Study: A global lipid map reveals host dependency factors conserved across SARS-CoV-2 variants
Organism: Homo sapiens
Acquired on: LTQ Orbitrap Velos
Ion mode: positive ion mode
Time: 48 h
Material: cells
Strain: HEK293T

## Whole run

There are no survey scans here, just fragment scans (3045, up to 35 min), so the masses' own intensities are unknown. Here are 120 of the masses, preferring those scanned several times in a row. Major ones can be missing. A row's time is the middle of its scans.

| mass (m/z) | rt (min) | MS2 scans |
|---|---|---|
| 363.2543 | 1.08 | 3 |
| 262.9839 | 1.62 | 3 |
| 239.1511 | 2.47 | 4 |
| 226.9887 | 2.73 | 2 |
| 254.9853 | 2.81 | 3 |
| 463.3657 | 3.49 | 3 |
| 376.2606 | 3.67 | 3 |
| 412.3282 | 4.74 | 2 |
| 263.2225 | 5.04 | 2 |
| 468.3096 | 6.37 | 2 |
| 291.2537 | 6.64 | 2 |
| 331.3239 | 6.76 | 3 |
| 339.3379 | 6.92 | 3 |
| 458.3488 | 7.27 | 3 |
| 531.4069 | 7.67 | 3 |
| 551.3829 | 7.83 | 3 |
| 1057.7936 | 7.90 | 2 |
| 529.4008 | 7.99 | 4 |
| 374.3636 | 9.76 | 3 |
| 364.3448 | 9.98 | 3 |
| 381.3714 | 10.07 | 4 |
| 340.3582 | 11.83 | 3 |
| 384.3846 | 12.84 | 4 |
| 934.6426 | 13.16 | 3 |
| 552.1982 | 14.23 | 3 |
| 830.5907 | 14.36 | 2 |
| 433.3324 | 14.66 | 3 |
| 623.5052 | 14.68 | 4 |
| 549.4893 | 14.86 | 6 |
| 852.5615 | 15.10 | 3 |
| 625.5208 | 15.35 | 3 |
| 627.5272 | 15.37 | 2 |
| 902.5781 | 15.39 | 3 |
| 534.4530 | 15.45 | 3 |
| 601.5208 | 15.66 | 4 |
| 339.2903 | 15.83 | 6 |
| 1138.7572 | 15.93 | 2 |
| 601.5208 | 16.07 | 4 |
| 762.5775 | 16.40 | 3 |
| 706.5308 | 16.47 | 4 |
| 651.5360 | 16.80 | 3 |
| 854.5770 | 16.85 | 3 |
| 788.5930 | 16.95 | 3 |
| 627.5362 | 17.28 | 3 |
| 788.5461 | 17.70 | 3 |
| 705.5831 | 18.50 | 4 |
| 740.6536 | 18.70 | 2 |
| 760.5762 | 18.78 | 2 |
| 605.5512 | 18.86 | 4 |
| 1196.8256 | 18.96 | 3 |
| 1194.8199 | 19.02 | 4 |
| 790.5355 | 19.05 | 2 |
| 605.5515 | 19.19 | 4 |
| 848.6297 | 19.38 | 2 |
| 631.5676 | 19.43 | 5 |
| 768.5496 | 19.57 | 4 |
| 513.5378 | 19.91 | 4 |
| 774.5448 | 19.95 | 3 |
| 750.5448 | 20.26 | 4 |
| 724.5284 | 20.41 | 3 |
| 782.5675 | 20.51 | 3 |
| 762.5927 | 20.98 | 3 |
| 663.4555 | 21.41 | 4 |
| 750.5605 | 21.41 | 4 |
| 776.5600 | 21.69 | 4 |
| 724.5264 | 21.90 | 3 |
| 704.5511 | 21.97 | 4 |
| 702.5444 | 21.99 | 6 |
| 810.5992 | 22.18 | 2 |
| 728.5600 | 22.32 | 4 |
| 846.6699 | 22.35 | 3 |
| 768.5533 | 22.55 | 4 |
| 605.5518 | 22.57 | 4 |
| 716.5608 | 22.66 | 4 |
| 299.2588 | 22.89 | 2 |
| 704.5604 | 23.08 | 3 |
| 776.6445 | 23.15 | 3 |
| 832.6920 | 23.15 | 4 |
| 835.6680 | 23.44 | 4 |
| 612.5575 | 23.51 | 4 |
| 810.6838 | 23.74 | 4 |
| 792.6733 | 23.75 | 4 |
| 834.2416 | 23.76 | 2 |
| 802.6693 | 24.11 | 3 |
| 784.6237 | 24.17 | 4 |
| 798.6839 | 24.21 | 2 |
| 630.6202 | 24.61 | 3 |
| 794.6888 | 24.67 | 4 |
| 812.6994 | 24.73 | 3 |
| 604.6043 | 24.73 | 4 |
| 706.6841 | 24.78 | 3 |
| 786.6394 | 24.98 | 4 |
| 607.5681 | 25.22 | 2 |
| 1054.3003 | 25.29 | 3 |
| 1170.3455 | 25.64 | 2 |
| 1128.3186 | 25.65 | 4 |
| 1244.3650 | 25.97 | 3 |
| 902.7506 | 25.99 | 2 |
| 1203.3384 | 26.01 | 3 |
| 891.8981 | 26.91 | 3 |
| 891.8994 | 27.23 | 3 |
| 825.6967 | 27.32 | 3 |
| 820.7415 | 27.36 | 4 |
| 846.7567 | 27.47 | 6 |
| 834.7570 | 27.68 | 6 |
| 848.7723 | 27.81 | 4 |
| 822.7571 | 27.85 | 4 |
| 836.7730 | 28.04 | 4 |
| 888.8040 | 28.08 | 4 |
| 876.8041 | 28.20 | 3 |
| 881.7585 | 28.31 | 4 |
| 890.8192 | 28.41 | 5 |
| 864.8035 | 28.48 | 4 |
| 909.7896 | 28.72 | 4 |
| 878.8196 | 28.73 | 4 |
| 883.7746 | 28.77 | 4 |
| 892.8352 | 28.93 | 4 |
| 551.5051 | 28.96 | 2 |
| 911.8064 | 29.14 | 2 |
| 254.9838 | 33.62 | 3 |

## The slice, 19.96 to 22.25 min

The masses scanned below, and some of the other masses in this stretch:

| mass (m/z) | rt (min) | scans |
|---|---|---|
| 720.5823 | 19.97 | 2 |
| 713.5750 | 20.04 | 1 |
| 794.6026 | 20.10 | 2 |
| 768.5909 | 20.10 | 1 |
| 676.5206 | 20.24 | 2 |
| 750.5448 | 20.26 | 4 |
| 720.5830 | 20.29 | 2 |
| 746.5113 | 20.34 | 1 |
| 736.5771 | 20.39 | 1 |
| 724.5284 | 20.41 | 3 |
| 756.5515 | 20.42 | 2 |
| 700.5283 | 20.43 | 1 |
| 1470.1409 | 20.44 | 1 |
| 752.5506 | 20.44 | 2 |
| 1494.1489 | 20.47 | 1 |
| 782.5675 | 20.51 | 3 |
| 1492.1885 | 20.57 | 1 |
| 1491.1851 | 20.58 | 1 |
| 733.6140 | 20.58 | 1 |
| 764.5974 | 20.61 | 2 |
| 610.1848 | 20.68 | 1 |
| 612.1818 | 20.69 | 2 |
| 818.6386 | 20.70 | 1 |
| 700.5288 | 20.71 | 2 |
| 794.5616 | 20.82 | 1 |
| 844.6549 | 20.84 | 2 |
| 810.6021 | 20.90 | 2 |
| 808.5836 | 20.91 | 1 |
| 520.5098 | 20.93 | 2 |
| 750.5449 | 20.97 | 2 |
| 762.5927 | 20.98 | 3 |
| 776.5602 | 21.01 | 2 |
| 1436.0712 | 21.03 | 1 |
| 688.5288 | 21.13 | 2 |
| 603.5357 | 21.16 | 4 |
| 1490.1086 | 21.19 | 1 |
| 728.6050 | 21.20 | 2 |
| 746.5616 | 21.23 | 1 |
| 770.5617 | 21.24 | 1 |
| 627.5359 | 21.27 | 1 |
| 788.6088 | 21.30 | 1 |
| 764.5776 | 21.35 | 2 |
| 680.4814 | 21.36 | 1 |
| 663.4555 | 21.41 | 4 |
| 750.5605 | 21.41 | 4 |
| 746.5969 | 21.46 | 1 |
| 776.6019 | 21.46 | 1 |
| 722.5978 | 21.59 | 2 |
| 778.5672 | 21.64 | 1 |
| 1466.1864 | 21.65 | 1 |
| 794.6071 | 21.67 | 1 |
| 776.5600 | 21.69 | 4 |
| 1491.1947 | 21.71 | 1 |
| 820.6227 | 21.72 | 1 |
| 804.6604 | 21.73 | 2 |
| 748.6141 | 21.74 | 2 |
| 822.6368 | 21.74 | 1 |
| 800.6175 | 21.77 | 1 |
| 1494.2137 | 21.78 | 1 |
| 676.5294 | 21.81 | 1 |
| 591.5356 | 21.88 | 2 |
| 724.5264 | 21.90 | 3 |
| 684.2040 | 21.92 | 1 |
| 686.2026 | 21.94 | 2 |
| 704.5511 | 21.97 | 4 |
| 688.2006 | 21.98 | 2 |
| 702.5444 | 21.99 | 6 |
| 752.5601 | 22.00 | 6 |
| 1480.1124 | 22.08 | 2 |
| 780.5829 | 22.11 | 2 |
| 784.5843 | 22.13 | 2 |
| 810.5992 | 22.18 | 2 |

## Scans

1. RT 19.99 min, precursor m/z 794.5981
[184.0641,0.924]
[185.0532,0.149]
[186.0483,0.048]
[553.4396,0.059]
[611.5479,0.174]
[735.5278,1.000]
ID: Best ion formula, uncertain: C46H83NO7P+. What was isolated is the M+2 isotope of that ion.

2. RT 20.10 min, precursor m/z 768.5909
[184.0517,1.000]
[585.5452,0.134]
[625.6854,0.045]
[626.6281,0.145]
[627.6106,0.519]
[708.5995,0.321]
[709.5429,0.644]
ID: A weak lead: PC 36:2, C44H84NO8P, [M+H-H2O]+.
Peaks:
  184.0517 = C12H8O2+•
  627.6106 = C43H79O2+ loss of CH4NO5P
  709.5429 = C41H76NO6P+•

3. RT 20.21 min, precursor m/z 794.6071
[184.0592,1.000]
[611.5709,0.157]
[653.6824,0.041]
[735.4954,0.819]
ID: Best ion formula, uncertain: C46H85NO7P+.

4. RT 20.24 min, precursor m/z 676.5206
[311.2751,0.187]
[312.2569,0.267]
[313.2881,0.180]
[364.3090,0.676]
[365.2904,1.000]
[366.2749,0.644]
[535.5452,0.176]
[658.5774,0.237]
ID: Best ion formula, uncertain: C37H73NO7P+. What was isolated is the M+2 isotope of that ion.

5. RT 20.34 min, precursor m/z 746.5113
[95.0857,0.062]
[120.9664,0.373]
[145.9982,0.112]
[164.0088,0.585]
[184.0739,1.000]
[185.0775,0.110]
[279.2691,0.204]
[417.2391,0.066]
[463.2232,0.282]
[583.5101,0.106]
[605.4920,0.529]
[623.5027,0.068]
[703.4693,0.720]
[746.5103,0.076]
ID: Best ion formula, uncertain: C41H74NNaO7P+. Likely class: Glycerophospholipids. A better scan would help confirm this.
Peaks:
  95.0857 = C7H11+
  145.9982 = C2H6NNaO3P+
  164.0088 = C2H8NNaO4P+
  279.2691 = C19H35O+
  417.2391 = C19H39NaO6P+
  463.2232 = C23H37NaO6P+
  583.5101 = C39H67O3+ loss of C2H7NNaO4P
  605.4920 = C39H66NaO3+ loss of C2H8NO4P
  703.4693 = C39H69NaO7P+ loss of C2H5N
  746.5103 = C41H74NNaO7P+ (precursor)

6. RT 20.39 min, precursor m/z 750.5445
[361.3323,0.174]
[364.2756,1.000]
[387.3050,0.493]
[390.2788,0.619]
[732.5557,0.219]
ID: Best ion formula, uncertain: C43H77NO7P+. Likely class: Glycerophospholipids. A better scan would help confirm this.
Peaks:
  361.3323 = C21H45O4+
  387.3050 = C29H39+

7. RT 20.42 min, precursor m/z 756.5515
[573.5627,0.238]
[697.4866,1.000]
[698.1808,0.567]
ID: Best ion formula, uncertain: C40H80NNaO8P+. Much of the strong signal is not assigned to this ion.

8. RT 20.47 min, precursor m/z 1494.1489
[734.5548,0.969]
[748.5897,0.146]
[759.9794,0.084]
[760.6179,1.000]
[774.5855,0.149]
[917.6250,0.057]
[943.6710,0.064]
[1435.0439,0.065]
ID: Best ion formula, uncertain: C80H164N2NaO16P2+. This ion alone may not settle the call. Much of the strong signal is not assigned to this ion.

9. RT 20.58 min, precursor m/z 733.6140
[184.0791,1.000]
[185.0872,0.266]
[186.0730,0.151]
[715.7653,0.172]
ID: Best ion formula, uncertain: C41H84N2O6P+. What was isolated is the M+2 isotope of that ion.

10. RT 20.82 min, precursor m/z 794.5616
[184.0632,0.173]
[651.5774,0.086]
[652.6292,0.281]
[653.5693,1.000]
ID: A weak lead: PE 40:6, C45H78NO8P, [M+H]+. What was isolated is the M+2 isotope of that ion.

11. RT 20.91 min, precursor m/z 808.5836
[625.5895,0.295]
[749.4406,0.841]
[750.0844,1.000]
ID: Best ion formula, uncertain: C44H84NNaO8P+. A better scan would help confirm this. Much of the strong signal is not assigned to this ion.

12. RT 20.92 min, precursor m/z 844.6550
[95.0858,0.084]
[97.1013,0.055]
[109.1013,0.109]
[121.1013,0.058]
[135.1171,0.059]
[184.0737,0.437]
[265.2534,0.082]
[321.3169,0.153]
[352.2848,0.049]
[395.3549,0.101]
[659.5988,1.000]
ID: Small ions: 135.1171 C10H15+, 121.1013 C9H13+, 109.1013 C8H13+, 97.1013 C7H13+, 95.0858 C7H11+.

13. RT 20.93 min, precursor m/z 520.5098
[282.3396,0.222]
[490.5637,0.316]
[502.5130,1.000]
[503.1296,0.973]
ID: Best ion formula, uncertain: C34H66NO2+. Much of the strong signal is not assigned to this ion.

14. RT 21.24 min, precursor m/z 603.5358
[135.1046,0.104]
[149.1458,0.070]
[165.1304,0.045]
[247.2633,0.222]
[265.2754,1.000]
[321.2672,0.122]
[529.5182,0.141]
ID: Best ion formula, uncertain: C39H71O4+. A better scan would help confirm this. Much of the strong signal is not assigned to this ion.

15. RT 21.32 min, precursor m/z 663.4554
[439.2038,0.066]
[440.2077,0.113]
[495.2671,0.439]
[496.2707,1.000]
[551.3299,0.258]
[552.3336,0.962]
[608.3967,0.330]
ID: [M+H]+ of C42H63O4P, probably Tris(2,4-di-tert-butylphenyl)phosphate, CC(C)(C)c1ccc(OP(=O)(Oc2ccc(C(C)(C)C)cc2C(C)(C)C)Oc2ccc(C(C)(C)C)cc2C(C)(C)C)c(C(C)(C)C)c1.

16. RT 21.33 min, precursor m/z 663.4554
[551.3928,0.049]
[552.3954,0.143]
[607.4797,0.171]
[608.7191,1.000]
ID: Composition C42H64O4P+; not identified further. A better scan would help confirm this. Much of the strong signal is not assigned to this ion.

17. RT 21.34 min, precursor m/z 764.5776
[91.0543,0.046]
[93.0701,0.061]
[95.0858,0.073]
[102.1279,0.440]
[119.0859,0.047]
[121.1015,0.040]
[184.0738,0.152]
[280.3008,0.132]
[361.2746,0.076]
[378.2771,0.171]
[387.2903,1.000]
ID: Small ions: 102.1279 C6H16N+, 95.0858 C7H11+, 93.0701 C7H9+.

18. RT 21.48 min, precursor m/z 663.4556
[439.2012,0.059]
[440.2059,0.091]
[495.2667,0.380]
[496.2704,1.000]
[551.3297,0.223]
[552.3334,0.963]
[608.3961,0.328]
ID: [M+H]+ of C42H63O4P, probably Tris(2,4-di-tert-butylphenyl)phosphate, CC(C)(C)c1ccc(OP(=O)(Oc2ccc(C(C)(C)C)cc2C(C)(C)C)Oc2ccc(C(C)(C)C)cc2C(C)(C)C)c(C(C)(C)C)c1.

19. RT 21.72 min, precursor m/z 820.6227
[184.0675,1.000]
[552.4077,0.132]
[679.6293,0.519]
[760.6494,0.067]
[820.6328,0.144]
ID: Best ion formula, uncertain: C48H87NO7P+. Much of the strong signal is not assigned to this ion.

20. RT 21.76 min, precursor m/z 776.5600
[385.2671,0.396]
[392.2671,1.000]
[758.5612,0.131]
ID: Best ion formula, uncertain: C45H79NO7P+. A better scan would help confirm this.

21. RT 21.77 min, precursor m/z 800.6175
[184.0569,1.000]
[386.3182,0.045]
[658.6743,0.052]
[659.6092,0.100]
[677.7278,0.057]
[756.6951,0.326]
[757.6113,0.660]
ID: Best ion formula, uncertain: C45H87NO8P+. A better scan would help confirm this.

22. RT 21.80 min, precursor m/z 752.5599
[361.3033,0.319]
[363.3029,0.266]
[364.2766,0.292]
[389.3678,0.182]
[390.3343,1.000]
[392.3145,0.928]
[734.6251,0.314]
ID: Best ion formula, uncertain: C43H79NO7P+.

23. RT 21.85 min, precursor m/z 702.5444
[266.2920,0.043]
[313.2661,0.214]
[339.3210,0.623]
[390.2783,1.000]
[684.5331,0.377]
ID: Likely the lipid PE O-34:2 (C39H76NO7P, [M+H]+).
Peaks:
  390.2783 = C20H41NO4P+
  684.5331 = C39H75NO6P+ loss of H2O

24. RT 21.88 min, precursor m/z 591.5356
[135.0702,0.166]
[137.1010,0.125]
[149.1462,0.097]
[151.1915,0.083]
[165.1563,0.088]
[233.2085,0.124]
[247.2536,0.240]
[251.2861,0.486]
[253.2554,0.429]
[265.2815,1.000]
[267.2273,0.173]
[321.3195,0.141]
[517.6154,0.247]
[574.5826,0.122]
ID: Best ion formula, uncertain: C38H71O4+. A better scan would help confirm this. Much of the strong signal is not assigned to this ion.

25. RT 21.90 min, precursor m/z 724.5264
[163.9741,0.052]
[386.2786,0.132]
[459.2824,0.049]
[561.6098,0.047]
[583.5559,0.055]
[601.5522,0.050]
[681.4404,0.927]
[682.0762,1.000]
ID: Composition C39H76NNaO7P+; not identified further. A better scan would help confirm this. Much of the strong signal is not assigned to this ion.

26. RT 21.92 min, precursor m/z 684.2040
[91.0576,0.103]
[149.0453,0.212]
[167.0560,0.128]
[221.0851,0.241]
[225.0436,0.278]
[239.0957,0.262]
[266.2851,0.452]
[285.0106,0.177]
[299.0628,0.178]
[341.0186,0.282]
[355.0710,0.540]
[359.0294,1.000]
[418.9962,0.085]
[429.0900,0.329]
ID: Likely siloxane background ion.

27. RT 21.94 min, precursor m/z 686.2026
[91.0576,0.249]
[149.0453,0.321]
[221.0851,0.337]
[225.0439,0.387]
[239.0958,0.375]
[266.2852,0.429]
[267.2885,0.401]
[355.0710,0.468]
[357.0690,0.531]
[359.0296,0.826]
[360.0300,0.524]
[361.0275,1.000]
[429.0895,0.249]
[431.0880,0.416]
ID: Likely siloxane background ion.

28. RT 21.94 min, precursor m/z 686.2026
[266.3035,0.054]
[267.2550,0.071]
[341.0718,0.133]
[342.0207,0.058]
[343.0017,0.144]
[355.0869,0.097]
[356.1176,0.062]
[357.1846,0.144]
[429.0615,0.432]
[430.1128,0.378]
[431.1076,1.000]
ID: Likely siloxane background ion. A better scan would help confirm this.

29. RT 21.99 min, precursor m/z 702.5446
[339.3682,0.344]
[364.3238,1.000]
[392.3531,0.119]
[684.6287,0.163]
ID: Best ion formula, uncertain: C39H77NO7P+. A better scan would help confirm this.

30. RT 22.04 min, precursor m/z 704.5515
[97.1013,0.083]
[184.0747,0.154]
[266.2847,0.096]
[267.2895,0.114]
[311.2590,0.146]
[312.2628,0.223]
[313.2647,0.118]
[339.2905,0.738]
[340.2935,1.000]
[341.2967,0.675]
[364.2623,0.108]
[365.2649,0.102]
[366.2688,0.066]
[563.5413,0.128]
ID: Small ions: 97.1013 C7H13+.

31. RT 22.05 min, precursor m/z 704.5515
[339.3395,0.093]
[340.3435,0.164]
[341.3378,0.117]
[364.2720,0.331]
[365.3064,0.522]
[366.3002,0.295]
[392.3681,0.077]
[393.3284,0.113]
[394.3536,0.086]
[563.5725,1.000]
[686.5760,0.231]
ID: Best ion formula, uncertain: C39H77NO7P+. What was isolated is the M+2 isotope of that ion.

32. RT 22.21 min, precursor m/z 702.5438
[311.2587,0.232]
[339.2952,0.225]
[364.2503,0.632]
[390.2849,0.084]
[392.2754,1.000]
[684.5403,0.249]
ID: Best ion formula, uncertain: C39H77NO7P+. A better scan would help confirm this.

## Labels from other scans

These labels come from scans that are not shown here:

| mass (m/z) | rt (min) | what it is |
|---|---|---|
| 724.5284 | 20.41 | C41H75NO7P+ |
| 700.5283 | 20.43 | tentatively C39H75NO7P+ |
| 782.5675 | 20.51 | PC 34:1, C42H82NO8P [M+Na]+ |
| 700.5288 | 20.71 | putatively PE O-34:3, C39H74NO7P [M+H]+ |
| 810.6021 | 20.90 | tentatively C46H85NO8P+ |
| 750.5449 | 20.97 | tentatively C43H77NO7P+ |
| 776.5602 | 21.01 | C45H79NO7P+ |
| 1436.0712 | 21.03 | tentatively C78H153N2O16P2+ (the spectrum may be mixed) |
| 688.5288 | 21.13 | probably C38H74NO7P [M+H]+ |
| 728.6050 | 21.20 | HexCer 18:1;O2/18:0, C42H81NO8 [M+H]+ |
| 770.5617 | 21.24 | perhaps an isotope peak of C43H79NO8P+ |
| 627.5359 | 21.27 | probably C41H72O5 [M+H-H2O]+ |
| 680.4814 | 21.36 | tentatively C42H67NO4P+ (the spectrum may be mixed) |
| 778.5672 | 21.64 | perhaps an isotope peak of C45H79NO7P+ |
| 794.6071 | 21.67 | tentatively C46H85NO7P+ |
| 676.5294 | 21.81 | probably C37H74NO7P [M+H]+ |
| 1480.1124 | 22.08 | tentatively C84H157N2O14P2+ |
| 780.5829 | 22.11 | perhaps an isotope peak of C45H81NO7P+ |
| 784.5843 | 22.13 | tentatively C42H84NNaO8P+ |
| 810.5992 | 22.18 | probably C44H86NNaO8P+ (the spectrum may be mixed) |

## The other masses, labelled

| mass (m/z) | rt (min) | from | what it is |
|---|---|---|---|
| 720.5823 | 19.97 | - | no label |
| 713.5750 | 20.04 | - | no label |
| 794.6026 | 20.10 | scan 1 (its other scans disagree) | perhaps an isotope peak of C46H83NO7P+ |
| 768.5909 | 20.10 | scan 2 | tentatively PC 36:2, C44H84NO8P [M+H-H2O]+ |
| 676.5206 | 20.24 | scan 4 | perhaps an isotope peak of C37H73NO7P+ |
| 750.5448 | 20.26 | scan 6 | tentatively C43H77NO7P+ |
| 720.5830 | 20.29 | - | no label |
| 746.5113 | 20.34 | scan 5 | tentatively C41H74NNaO7P+ |
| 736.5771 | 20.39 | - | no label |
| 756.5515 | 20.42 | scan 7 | tentatively C40H80NNaO8P+ (the spectrum may be mixed) |
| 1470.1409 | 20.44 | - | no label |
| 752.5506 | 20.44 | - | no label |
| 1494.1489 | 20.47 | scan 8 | tentatively C80H164N2NaO16P2+ (the spectrum may be mixed) |
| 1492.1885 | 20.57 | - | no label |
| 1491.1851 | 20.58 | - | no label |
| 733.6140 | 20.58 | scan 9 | perhaps an isotope peak of C41H84N2O6P+ |
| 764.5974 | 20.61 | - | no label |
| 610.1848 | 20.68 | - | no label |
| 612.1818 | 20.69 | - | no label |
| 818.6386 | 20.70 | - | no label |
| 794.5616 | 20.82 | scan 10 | perhaps an isotope peak of C45H79NO8P+ |
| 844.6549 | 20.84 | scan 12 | no label |
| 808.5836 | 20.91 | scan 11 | tentatively C44H84NNaO8P+ (the spectrum may be mixed) |
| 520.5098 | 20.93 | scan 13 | tentatively C34H66NO2+ (the spectrum may be mixed) |
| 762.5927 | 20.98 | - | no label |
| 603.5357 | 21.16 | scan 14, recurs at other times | tentatively C39H71O4+ (the spectrum may be mixed) (perhaps background, or a peak's tail) |
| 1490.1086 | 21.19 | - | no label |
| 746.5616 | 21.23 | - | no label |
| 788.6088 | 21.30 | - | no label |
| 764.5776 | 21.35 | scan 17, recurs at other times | no label (perhaps background, or a peak's tail) |
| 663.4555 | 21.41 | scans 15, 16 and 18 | likely Tris(2,4-di-tert-butylphenyl)phosphate, C42H63O4P [M+H]+, usually a lab contaminant |
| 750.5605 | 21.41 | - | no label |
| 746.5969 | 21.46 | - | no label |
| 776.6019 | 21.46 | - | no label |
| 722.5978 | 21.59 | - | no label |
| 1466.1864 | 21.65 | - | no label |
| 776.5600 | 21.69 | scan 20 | tentatively C45H79NO7P+ |
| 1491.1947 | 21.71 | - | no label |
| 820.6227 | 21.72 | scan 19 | tentatively C48H87NO7P+ (the spectrum may be mixed) |
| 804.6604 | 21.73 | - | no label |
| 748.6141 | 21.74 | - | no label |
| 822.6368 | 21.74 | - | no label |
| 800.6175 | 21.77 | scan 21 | tentatively C45H87NO8P+ |
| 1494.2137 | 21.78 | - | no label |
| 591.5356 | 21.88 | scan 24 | tentatively C38H71O4+ (the spectrum may be mixed) |
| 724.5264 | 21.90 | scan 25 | probably C39H76NNaO7P+ (the spectrum may be mixed) |
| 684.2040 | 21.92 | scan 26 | probably a siloxane background ion |
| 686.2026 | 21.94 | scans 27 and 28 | probably a siloxane background ion |
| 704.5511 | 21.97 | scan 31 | perhaps an isotope peak of C39H77NO7P+ |
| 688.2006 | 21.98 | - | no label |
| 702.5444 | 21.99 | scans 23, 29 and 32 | likely PE O-34:2, C39H76NO7P [M+H]+ |
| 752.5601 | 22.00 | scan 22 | tentatively C43H79NO7P+ |